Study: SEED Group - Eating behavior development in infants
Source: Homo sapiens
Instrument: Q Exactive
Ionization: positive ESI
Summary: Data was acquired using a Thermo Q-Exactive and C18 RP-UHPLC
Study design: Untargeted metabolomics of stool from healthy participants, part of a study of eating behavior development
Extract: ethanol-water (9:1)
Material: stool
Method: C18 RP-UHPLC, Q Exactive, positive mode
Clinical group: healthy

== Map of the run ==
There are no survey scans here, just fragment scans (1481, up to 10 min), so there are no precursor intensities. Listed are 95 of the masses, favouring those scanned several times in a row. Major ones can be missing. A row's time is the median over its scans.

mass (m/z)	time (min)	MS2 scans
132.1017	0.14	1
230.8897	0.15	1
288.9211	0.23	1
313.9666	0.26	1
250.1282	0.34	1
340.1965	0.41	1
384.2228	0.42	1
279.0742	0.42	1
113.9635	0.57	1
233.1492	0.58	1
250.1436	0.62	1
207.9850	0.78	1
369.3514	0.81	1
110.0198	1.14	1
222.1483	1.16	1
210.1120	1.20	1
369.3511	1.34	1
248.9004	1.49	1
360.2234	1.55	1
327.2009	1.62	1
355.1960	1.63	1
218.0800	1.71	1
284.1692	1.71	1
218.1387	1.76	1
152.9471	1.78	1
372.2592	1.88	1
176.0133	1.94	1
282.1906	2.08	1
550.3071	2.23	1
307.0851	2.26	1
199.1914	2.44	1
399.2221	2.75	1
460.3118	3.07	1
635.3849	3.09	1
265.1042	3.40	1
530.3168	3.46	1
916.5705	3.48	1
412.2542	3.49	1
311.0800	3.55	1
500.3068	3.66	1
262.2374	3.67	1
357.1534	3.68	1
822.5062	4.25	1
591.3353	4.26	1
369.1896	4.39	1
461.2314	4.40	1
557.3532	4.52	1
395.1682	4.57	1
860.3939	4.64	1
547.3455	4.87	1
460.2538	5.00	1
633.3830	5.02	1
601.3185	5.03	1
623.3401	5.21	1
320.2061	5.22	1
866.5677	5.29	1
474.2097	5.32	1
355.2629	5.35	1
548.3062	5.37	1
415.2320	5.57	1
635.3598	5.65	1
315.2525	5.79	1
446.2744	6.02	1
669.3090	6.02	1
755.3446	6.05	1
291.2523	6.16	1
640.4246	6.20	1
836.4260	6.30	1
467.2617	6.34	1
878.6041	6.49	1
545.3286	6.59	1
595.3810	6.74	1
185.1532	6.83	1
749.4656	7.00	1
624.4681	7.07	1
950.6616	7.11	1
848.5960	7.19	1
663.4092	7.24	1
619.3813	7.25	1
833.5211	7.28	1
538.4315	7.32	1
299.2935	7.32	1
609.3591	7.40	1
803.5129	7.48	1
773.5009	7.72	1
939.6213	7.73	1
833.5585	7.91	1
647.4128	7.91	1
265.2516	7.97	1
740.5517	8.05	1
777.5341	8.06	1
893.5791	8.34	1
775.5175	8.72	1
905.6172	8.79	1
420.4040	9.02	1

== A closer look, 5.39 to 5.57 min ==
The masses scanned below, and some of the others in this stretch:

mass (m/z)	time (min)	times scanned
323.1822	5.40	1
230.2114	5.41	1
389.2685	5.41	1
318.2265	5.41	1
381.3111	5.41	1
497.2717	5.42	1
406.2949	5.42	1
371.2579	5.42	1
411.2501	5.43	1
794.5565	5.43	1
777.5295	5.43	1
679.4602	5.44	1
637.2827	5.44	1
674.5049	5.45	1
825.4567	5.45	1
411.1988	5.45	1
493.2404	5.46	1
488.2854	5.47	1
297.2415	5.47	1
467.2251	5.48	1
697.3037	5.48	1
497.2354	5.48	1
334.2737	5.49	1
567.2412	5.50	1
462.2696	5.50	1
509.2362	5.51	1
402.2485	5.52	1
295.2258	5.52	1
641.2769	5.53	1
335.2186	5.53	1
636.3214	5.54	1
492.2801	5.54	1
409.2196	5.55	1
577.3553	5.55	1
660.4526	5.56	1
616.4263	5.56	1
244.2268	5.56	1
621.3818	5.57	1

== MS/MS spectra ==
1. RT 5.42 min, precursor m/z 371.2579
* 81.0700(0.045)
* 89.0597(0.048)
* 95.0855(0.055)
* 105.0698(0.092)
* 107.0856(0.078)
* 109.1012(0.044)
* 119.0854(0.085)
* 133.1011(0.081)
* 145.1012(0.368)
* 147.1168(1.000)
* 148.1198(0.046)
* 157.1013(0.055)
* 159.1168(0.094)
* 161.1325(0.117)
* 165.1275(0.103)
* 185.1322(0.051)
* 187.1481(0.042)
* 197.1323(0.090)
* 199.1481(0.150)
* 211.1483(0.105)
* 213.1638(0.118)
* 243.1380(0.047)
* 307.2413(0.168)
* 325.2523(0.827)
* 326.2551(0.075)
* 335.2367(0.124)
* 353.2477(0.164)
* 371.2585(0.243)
Ion formula C24H35O3+; adduct and structure open. Likely class: Steroids and steroid derivatives.
Peak formulas, by exact mass: 81.0700 C6H9+; 95.0855 C7H11+; 105.0698 C8H9+; 107.0856 C8H11+; 109.1012 C8H13+; 119.0854 C9H11+; 145.1012 C11H13+; 147.1168 C11H15+; 157.1013 C12H13+; 159.1168 C12H15+; 161.1325 C12H17+; 165.1275 C11H17O+; 185.1322 C14H17+; 187.1481 C14H19+; 197.1323 C15H17+; 199.1481 C15H19+; 211.1483 C16H19+; 213.1638 C16H21+; 243.1380 C16H19O2+; 307.2413 C23H31+; 325.2523 C23H33O+; 335.2367 C24H31O+; 353.2477 C24H33O2+; 371.2585 C24H35O3+ (precursor)

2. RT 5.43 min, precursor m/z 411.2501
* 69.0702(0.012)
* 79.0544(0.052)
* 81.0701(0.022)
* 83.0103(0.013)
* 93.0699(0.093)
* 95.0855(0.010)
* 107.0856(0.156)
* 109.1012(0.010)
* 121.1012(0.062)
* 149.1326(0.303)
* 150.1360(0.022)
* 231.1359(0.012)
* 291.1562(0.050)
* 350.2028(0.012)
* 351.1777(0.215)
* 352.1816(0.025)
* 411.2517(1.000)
Tentative composition C24H36NaO4+.
Peak formulas, by exact mass: 69.0702 C5H9+; 79.0544 C6H7+; 81.0701 C6H9+; 83.0103 C2H4NaO2+; 93.0699 C7H9+; 107.0856 C8H11+; 121.1012 C9H13+; 149.1326 C11H17+; 231.1359 C13H20NaO2+; 291.1562 C15H24NaO4+; 411.2517 C24H36NaO4+ (precursor)

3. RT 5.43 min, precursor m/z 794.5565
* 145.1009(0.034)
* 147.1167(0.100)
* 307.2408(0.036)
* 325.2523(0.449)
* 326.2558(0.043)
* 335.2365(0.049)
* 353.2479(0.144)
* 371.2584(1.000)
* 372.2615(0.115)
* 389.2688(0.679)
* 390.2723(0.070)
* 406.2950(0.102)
Ion C48H76NO8+, likely [2M+NH4]+ of C24H36O4; structure open. Likely class: Steroids and steroid derivatives. This ion alone may not settle the call.
Peak formulas, by exact mass: 147.1167 C11H15+; 325.2523 C23H33O+; 335.2365 C24H31O+; 353.2479 C24H33O2+; 371.2584 C24H35O3+; 389.2688 C24H37O4+; 406.2950 C24H40NO4+

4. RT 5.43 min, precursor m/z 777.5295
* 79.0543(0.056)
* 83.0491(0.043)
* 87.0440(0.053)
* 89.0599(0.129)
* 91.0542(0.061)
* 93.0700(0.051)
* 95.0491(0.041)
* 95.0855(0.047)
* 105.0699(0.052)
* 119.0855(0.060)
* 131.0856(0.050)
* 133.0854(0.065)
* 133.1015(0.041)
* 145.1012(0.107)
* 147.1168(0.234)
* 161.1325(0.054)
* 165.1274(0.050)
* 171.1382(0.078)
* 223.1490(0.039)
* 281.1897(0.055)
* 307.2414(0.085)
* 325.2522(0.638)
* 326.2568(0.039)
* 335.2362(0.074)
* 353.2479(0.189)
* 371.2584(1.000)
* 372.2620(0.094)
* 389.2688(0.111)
Comes out with scan 3, and together they fit one molecule, C24H36O4, as [2M+NH4]+ there and [2M+H]+ here. So this ion is probably C48H73O8+.
Peak formulas, by exact mass: 79.0543 C6H7+; 83.0491 C5H7O+; 87.0440 C4H7O2+; 91.0542 C7H7+; 93.0700 C7H9+; 95.0491 C6H7O+; 95.0855 C7H11+; 105.0699 C8H9+; 119.0855 C9H11+; 131.0856 C10H11+; 145.1012 C11H13+; 147.1168 C11H15+; 161.1325 C12H17+; 165.1274 C11H17O+; 171.1382 C10H19O2+; 281.1897 C20H25O+; 307.2414 C23H31+; 325.2522 C23H33O+; 335.2362 C24H31O+; 353.2479 C24H33O2+; 371.2584 C24H35O3+; 389.2688 C24H37O4+

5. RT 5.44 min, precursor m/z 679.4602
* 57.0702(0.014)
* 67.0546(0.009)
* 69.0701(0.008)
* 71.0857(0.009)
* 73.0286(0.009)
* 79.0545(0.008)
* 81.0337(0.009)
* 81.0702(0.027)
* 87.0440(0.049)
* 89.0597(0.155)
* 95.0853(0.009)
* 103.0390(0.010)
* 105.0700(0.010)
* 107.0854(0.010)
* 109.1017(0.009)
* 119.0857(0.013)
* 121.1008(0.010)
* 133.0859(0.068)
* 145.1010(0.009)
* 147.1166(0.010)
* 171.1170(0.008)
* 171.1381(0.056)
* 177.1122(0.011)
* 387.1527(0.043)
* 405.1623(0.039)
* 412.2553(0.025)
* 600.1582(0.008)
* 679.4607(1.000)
[M+Na]+ of C33H68O12; best candidate, uncertain: PPG (11), CC(O)COC(C)COC(C)COC(C)COC(C)COC(C)COC(C)COC(C)COC(C)COC(C)COC(C)CO. This ion alone may not settle the call.
Peak formulas, by exact mass: 57.0702 C4H9+; 67.0546 C5H7+; 69.0701 C5H9+; 71.0857 C5H11+; 73.0286 C3H5O2+; 79.0545 C6H7+; 81.0337 C5H5O+; 81.0702 C6H9+; 87.0440 C4H7O2+; 89.0597 C4H9O2+; 95.0853 C7H11+; 103.0390 C4H7O3+; 105.0700 C8H9+; 107.0854 C8H11+; 109.1017 C8H13+; 119.0857 C9H11+; 121.1008 C9H13+; 145.1010 C11H13+; 147.1166 C11H15+; 171.1170 C13H15+; 171.1381 C10H19O2+; 177.1122 C8H17O4+; 679.4607 C33H68NaO12+ (precursor)

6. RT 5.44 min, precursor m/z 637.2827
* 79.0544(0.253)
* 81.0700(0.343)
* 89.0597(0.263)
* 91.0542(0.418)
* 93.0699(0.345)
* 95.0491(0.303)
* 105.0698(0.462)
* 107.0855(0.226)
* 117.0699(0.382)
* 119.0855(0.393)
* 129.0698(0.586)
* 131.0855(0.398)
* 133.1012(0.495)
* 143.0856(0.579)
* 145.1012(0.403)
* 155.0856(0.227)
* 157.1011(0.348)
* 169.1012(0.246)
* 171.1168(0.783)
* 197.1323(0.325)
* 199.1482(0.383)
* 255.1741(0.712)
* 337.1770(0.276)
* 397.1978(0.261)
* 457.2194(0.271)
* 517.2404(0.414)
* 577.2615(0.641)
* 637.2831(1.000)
Tentative composition C30H46NaO13+.
Peak formulas, by exact mass: 79.0544 C6H7+; 81.0700 C6H9+; 89.0597 C4H9O2+; 91.0542 C7H7+; 93.0699 C7H9+; 95.0491 C6H7O+; 105.0698 C8H9+; 107.0855 C8H11+; 117.0699 C9H9+; 119.0855 C9H11+; 129.0698 C10H9+; 131.0855 C10H11+; 143.0856 C11H11+; 145.1012 C11H13+; 155.0856 C12H11+; 157.1011 C12H13+; 169.1012 C13H13+; 171.1168 C13H15+; 197.1323 C15H17+; 199.1482 C15H19+; 255.1741 C18H23O+; 337.1770 C20H26NaO3+; 397.1978 C22H30NaO5+; 457.2194 C24H34NaO7+; 577.2615 C28H42NaO11+; 637.2831 C30H46NaO13+ (precursor)

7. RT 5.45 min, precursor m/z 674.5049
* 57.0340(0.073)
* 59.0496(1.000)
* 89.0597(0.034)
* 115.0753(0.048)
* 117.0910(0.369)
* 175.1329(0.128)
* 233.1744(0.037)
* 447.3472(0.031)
Appears at about the same time as scan 5, and together they fit one molecule, C33H68O12, as [M+Na]+ there and [M+NH4]+ here. PPG (11), CC(O)COC(C)COC(C)COC(C)COC(C)COC(C)COC(C)COC(C)COC(C)COC(C)COC(C)CO; C33H68O12, [M+NH4]+. No standard was run. Likely class: Organooxygen compounds.
Peak formulas, by exact mass: 57.0340 C3H5O+; 59.0496 C3H7O+; 115.0753 C6H11O2+; 117.0910 C6H13O2+; 175.1329 C9H19O3+
Candidates for C33H68O12 [M+NH4]+, with the chance of each: PPG (11), CC(O)COC(C)COC(C)COC(C)COC(C)COC(C)COC(C)COC(C)COC(C)COC(C)COC(C)CO, p=94%; none of these, p=6%

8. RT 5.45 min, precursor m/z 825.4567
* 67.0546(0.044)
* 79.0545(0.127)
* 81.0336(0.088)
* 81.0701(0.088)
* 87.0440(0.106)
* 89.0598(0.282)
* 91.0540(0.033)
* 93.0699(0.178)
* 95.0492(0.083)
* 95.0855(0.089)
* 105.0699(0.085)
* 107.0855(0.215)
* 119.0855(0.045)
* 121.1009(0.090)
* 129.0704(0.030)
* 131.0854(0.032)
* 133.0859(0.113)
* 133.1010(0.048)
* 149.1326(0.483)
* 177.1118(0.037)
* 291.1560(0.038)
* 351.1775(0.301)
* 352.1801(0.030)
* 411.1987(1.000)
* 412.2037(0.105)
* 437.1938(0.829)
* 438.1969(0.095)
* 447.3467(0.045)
Small ions: 149.1326 C11H17+, 121.1009 C9H13+, 107.0855 C8H11+, 105.0699 C8H9+, 95.0855 C7H11+, 95.0492 C6H7O+, 93.0699 C7H9+, 89.0598 C4H9O2+, 87.0440 C4H7O2+, 81.0701 C6H9+, 81.0336 C5H5O+, 79.0545 C6H7+. Often a marker: 89.0598 (polyethylene glycol unit); isomers are possible. Formula: undetermined. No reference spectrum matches.

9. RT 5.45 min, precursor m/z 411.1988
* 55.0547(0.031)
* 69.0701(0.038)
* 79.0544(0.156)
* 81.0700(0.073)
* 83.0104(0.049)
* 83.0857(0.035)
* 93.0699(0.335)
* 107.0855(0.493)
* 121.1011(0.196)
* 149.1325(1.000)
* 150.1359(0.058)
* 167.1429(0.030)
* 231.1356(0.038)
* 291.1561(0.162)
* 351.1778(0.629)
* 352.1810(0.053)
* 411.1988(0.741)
Ion C19H32NaO8+, likely [M+Na]+ of C19H32O8; structure open. Likely class: Carboxylic acids and derivatives.
Peak formulas, by exact mass: 79.0544 C6H7+; 81.0700 C6H9+; 83.0104 C2H4NaO2+; 93.0699 C7H9+; 107.0855 C8H11+; 121.1011 C9H13+; 149.1325 C11H17+; 291.1561 C15H24NaO4+; 351.1778 C17H28NaO6+; 411.1988 C19H32NaO8+ (precursor)

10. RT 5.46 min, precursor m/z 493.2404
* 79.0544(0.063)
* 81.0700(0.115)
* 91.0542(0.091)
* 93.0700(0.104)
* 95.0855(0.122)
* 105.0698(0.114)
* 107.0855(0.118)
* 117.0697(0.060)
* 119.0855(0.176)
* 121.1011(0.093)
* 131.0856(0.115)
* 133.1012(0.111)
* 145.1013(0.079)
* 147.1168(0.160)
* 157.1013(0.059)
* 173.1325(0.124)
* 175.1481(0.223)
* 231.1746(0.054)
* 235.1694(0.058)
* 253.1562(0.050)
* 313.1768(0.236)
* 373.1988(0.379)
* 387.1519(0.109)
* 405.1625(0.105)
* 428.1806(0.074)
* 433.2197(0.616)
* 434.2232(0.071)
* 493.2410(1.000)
Ion C24H38NaO9+, likely [M+Na]+ of C24H38O9; structure open.
Peak formulas, by exact mass: 79.0544 C6H7+; 81.0700 C6H9+; 91.0542 C7H7+; 93.0700 C7H9+; 95.0855 C7H11+; 105.0698 C8H9+; 107.0855 C8H11+; 117.0697 C9H9+; 119.0855 C9H11+; 121.1011 C9H13+; 131.0856 C10H11+; 145.1013 C11H13+; 147.1168 C11H15+; 157.1013 C12H13+; 173.1325 C13H17+; 175.1481 C13H19+; 231.1746 C16H23O+; 235.1694 C15H23O2+; 253.1562 C16H22NaO+; 313.1768 C18H26NaO3+; 433.2197 C22H34NaO7+; 493.2410 C24H38NaO9+ (precursor)

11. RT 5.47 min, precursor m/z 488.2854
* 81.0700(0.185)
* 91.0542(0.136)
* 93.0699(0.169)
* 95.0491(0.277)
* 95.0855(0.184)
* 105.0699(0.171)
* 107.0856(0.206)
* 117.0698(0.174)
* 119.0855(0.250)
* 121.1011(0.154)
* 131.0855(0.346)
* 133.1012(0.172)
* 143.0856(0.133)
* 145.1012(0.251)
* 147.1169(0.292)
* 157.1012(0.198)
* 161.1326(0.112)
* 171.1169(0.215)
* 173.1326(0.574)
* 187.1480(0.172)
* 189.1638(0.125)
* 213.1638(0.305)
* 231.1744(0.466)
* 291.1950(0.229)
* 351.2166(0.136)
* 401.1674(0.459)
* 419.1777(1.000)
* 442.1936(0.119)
Appears at about the same time as scan 10, and the two masses fit one molecule, C24H38O9, as [M+Na]+ there and [M+NH4]+ here. The ion is then C24H42NO9+.
Peak formulas, by exact mass: 81.0700 C6H9+; 91.0542 C7H7+; 93.0699 C7H9+; 95.0491 C6H7O+; 95.0855 C7H11+; 105.0699 C8H9+; 107.0856 C8H11+; 117.0698 C9H9+; 119.0855 C9H11+; 121.1011 C9H13+; 131.0855 C10H11+; 143.0856 C11H11+; 145.1012 C11H13+; 147.1169 C11H15+; 157.1012 C12H13+; 161.1326 C12H17+; 171.1169 C13H15+; 173.1326 C13H17+; 187.1480 C14H19+; 189.1638 C14H21+; 213.1638 C16H21+; 231.1744 C16H23O+; 291.1950 C18H27O3+; 351.2166 C20H31O5+

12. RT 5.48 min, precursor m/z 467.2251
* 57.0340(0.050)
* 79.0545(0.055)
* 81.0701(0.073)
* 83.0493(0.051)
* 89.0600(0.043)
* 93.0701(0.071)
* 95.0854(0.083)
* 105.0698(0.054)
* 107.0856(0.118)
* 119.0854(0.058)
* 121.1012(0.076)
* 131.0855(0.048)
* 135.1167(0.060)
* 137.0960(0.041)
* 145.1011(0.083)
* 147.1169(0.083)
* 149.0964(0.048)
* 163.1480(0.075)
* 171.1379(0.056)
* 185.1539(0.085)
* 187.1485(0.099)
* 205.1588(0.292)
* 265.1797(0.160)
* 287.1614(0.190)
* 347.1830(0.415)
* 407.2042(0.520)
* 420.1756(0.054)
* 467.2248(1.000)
Ion C22H36NaO9+, likely [M+Na]+ of C22H36O9; structure open.
Peak formulas, by exact mass: 57.0340 C3H5O+; 79.0545 C6H7+; 81.0701 C6H9+; 83.0493 C5H7O+; 89.0600 C4H9O2+; 93.0701 C7H9+; 95.0854 C7H11+; 105.0698 C8H9+; 107.0856 C8H11+; 119.0854 C9H11+; 121.1012 C9H13+; 131.0855 C10H11+; 135.1167 C10H15+; 137.0960 C9H13O+; 145.1011 C11H13+; 147.1169 C11H15+; 149.0964 C10H13O+; 163.1480 C12H19+; 171.1379 C10H19O2+; 185.1539 C11H21O2+; 187.1485 C14H19+; 205.1588 C14H21O+; 265.1797 C16H25O3+; 287.1614 C16H24NaO3+; 347.1830 C18H28NaO5+; 407.2042 C20H32NaO7+; 467.2248 C22H36NaO9+ (precursor)

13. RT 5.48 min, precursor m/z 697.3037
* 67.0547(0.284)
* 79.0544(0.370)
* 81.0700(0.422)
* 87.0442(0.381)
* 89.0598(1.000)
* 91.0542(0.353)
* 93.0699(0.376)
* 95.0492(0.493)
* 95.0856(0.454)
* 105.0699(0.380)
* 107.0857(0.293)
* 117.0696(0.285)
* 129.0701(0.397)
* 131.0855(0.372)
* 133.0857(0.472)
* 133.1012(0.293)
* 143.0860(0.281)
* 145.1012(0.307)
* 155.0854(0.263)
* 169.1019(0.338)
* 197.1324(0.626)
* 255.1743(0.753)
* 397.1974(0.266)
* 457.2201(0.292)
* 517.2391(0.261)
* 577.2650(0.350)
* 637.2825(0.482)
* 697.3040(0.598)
Mass differences fit C2H4O2 to 637.2825, C6H12O6 to 517.2391. Small ions: 169.1019 C13H13+, 155.0854 C12H11+, 145.1012 C11H13+, 143.0860 C11H11+, 131.0855 C10H11+, 129.0701 C10H9+, 117.0696 C9H9+, 107.0857 C8H11+, 105.0699 C8H9+, 95.0856 C7H11+, 93.0699 C7H9+, 91.0542 C7H7+, 89.0598 C4H9O2+, 87.0442 C4H7O2+, 81.0700 C6H9+, 79.0544 C6H7+, 67.0547 C5H7+. Often a marker: 91.0542 (benzyl or tropylium), 89.0598 (polyethylene glycol unit); isomers are possible. Formula candidates: C34H49O15+, score 0.43; C27H54O18P+, score 0.23. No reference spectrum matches.

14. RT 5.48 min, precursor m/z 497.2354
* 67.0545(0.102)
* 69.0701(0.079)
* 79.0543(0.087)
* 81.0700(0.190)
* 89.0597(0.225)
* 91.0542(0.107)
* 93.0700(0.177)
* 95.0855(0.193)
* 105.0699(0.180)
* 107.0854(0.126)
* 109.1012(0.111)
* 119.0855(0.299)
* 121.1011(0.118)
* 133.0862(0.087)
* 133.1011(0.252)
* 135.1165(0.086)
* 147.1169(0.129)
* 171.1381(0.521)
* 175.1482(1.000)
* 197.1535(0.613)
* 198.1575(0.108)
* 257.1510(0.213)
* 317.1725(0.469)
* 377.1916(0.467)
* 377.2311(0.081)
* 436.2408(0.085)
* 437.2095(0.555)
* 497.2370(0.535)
Mass differences fit C6H12O6 to 317.1725. Small ions: 171.1381 C10H19O2+, 147.1169 C11H15+, 135.1165 C10H15+, 121.1011 C9H13+, 119.0855 C9H11+, 109.1012 C8H13+, 107.0854 C8H11+, 105.0699 C8H9+, 95.0855 C7H11+, 93.0700 C7H9+, 91.0542 C7H7+, 89.0597 C4H9O2+, 81.0700 C6H9+, 79.0543 C6H7+, 69.0701 C5H9+, 67.0545 C5H7+. Often a marker: 89.0597 (polyethylene glycol unit); isomers are possible. Formula: undetermined. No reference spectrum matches.

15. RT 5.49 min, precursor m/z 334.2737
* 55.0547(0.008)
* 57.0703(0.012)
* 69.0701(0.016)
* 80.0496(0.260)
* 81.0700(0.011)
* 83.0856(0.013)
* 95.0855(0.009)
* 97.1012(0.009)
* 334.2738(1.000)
[M]+ of C21H36NO2; probably 16-pyridin-1-ium-1-ylhexadecanoic acid, O=C(O)CCCCCCCCCCCCCCC[n+]1ccccc1 or a near isomer.
Peak formulas, by exact mass: 57.0703 C4H9+; 69.0701 C5H9+; 80.0496 C5H6N+; 81.0700 C6H9+; 83.0856 C6H11+; 334.2738 C21H36NO2+ (precursor)

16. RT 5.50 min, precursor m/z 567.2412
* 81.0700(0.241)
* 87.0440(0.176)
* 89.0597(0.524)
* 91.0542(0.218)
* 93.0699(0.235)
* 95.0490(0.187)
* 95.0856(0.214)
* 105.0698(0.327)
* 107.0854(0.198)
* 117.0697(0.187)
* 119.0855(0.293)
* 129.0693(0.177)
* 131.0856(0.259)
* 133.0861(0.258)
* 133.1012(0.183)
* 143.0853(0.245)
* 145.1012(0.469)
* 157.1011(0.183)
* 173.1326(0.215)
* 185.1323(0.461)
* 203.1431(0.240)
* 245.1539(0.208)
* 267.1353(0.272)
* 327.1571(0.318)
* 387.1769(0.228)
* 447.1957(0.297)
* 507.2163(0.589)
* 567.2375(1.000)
Tentative composition C26H40NaO12+.
Peak formulas, by exact mass: 81.0700 C6H9+; 87.0440 C4H7O2+; 89.0597 C4H9O2+; 91.0542 C7H7+; 93.0699 C7H9+; 95.0490 C6H7O+; 95.0856 C7H11+; 105.0698 C8H9+; 107.0854 C8H11+; 117.0697 C9H9+; 119.0855 C9H11+; 129.0693 C10H9+; 131.0856 C10H11+; 143.0853 C11H11+; 145.1012 C11H13+; 157.1011 C12H13+; 173.1326 C13H17+; 185.1323 C14H17+; 203.1431 C14H19O+; 245.1539 C16H21O2+; 267.1353 C16H20NaO2+; 327.1571 C18H24NaO4+; 387.1769 C20H28NaO6+; 567.2375 C26H40NaO12+ (precursor)

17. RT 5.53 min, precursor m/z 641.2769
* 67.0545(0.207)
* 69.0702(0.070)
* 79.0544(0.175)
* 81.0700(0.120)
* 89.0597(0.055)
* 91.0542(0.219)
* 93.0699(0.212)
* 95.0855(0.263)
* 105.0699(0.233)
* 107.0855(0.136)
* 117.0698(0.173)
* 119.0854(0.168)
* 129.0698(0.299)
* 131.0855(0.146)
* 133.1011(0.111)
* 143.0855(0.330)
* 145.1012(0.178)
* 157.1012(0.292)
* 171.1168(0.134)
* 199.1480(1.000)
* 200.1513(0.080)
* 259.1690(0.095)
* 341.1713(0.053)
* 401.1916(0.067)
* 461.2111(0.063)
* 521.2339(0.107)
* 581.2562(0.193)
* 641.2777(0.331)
Mass differences fit C2H4O2 to 581.2562. Small ions: 171.1168 C13H15+, 157.1012 C12H13+, 145.1012 C11H13+, 143.0855 C11H11+, 131.0855 C10H11+, 129.0698 C10H9+, 119.0854 C9H11+, 117.0698 C9H9+, 107.0855 C8H11+, 105.0699 C8H9+, 95.0855 C7H11+, 93.0699 C7H9+, 91.0542 C7H7+, 89.0597 C4H9O2+, 81.0700 C6H9+, 79.0544 C6H7+, 69.0702 C5H9+, 67.0545 C5H7+. Often a marker: 91.0542 (benzyl or tropylium); isomers are possible. Formula candidates: C31H45O14+, score 0.19; C26H45N2O16+, score 0.19. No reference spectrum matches.

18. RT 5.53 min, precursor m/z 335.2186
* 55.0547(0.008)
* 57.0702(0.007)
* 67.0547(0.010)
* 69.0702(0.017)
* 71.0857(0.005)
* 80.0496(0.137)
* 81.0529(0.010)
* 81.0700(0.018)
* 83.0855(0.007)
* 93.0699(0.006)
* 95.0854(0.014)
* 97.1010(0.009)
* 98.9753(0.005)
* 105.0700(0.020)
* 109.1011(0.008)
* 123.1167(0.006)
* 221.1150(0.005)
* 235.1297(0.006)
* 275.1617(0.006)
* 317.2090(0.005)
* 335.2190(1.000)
Ion C18H32NaO4+, likely [M+Na]+ of C18H32O4; structure open.

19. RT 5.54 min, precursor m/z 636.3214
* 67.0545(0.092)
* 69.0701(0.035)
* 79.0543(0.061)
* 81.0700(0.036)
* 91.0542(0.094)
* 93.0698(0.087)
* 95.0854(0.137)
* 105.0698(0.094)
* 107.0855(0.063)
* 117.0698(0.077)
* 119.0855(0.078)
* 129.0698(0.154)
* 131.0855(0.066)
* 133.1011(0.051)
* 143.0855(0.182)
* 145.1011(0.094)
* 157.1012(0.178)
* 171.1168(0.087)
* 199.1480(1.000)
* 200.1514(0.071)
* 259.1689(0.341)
Formula candidates: C29H50NO14+, score 0.58. If right, neutral C29H46O14, [M+NH4]+. If C29H50NO14+: assigned product ions: 259.1689 C17H23O2+, 199.1480 C15H19+, 171.1168 C13H15+, 157.1012 C12H13+, 145.1011 C11H13+, 143.0855 C11H11+, 131.0855 C10H11+, 129.0698 C10H9+, 119.0855 C9H11+, 117.0698 C9H9+, 107.0855 C8H11+, 105.0698 C8H9+, 95.0854 C7H11+, 93.0698 C7H9+, 91.0542 C7H7+, 79.0543 C6H7+, 67.0545 C5H7+. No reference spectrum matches.

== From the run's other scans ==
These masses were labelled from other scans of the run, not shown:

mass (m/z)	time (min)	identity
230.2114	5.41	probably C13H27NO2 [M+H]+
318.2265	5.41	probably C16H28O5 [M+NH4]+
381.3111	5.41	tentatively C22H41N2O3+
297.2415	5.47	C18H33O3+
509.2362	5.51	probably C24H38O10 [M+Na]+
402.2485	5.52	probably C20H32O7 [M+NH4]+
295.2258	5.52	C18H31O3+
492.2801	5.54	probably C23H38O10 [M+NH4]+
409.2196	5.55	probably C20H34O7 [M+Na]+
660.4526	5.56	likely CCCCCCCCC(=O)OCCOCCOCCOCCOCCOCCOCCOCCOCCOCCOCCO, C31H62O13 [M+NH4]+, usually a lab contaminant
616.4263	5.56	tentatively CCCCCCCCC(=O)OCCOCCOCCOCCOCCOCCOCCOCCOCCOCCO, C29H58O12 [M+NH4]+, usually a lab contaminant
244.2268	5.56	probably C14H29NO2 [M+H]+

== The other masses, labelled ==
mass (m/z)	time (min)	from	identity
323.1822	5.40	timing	probably [M+Na]+ of the molecule that gives 318.2265 (C16H28O5)
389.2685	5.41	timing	probably [M+H]+ of the molecule that gives 794.5565 (C24H36O4)
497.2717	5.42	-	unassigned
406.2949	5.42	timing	probably [M+NH4]+ of the molecule that gives 794.5565 (C24H36O4)
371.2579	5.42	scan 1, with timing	probably [M+H-H2O]+ of the molecule that gives 794.5565 (C24H36O4)
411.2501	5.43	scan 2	tentatively C24H36NaO4+
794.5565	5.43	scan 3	probably C24H36O4 [2M+NH4]+
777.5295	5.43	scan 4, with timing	probably [2M+H]+ of the molecule that gives 794.5565 (C24H36O4)
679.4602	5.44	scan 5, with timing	probably [M+Na]+ of the molecule that gives 674.5049 (PPG (11)), usually a lab contaminant
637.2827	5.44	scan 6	tentatively C30H46NaO13+
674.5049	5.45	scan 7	PPG (11), C33H68O12 [M+NH4]+, usually a lab contaminant
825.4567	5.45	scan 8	unassigned
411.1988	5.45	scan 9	probably C19H32O8 [M+Na]+
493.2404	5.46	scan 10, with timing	probably [M+Na]+ of the molecule that gives 488.2854 (C24H38O9)
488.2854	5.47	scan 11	probably C24H38O9 [M+NH4]+
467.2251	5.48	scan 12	probably C22H36O9 [M+Na]+
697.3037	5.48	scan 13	unassigned
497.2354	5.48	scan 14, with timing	probably [M+Na]+ of the molecule that gives 492.2801 (C23H38O10)
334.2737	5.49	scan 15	likely 16-pyridin-1-ium-1-ylhexadecanoic acid or an isomer, C21H36NO2 [M]+
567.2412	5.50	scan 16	tentatively C26H40NaO12+
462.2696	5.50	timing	probably [M+NH4]+ of the molecule that gives 467.2251 (C22H36O9)
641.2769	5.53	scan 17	unassigned
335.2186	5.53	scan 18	probably C18H32O4 [M+Na]+
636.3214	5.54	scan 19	unassigned
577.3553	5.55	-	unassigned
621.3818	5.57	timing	probably [M+Na]+ of the molecule that gives 616.4263 (tentatively CCCCCCCCC(=O)OCCOCCOCCOCCOCCOCCOCCOCCOCCOCCO), usually a lab contaminant

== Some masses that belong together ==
- At 5.41 min, 2 masses probably come from one molecule, C16H28O5: 318.2265 [M+NH4]+ and 323.1822 [M+Na]+.
- At 5.43 min, 5 masses probably come from one molecule, C24H36O4: 794.5565 [2M+NH4]+, 389.2685 [M+H]+, 406.2949 [M+NH4]+, 371.2579 [M+H-H2O]+ and 777.5295 [2M+H]+.
- At 5.45 min, 2 masses probably come from one molecule, PPG (11) (C33H68O12), usually a lab contaminant: 674.5049 [M+NH4]+ and 679.4602 [M+Na]+.
- At 5.47 min, 2 masses probably come from one molecule, C24H38O9: 488.2854 [M+NH4]+ and 493.2404 [M+Na]+.
- At 5.48 min, 2 masses probably come from one molecule, C22H36O9: 467.2251 [M+Na]+ and 462.2696 [M+NH4]+.
- At 5.54 min, 2 masses probably come from one molecule, C23H38O10: 492.2801 [M+NH4]+ and 497.2354 [M+Na]+.
- At 5.56 min, 2 masses probably come from one molecule, tentatively CCCCCCCCC(=O)OCCOCCOCCOCCOCCOCCOCCOCCOCCOCCO (C29H58O12), usually a lab contaminant: 616.4263 [M+NH4]+ and 621.3818 [M+Na]+.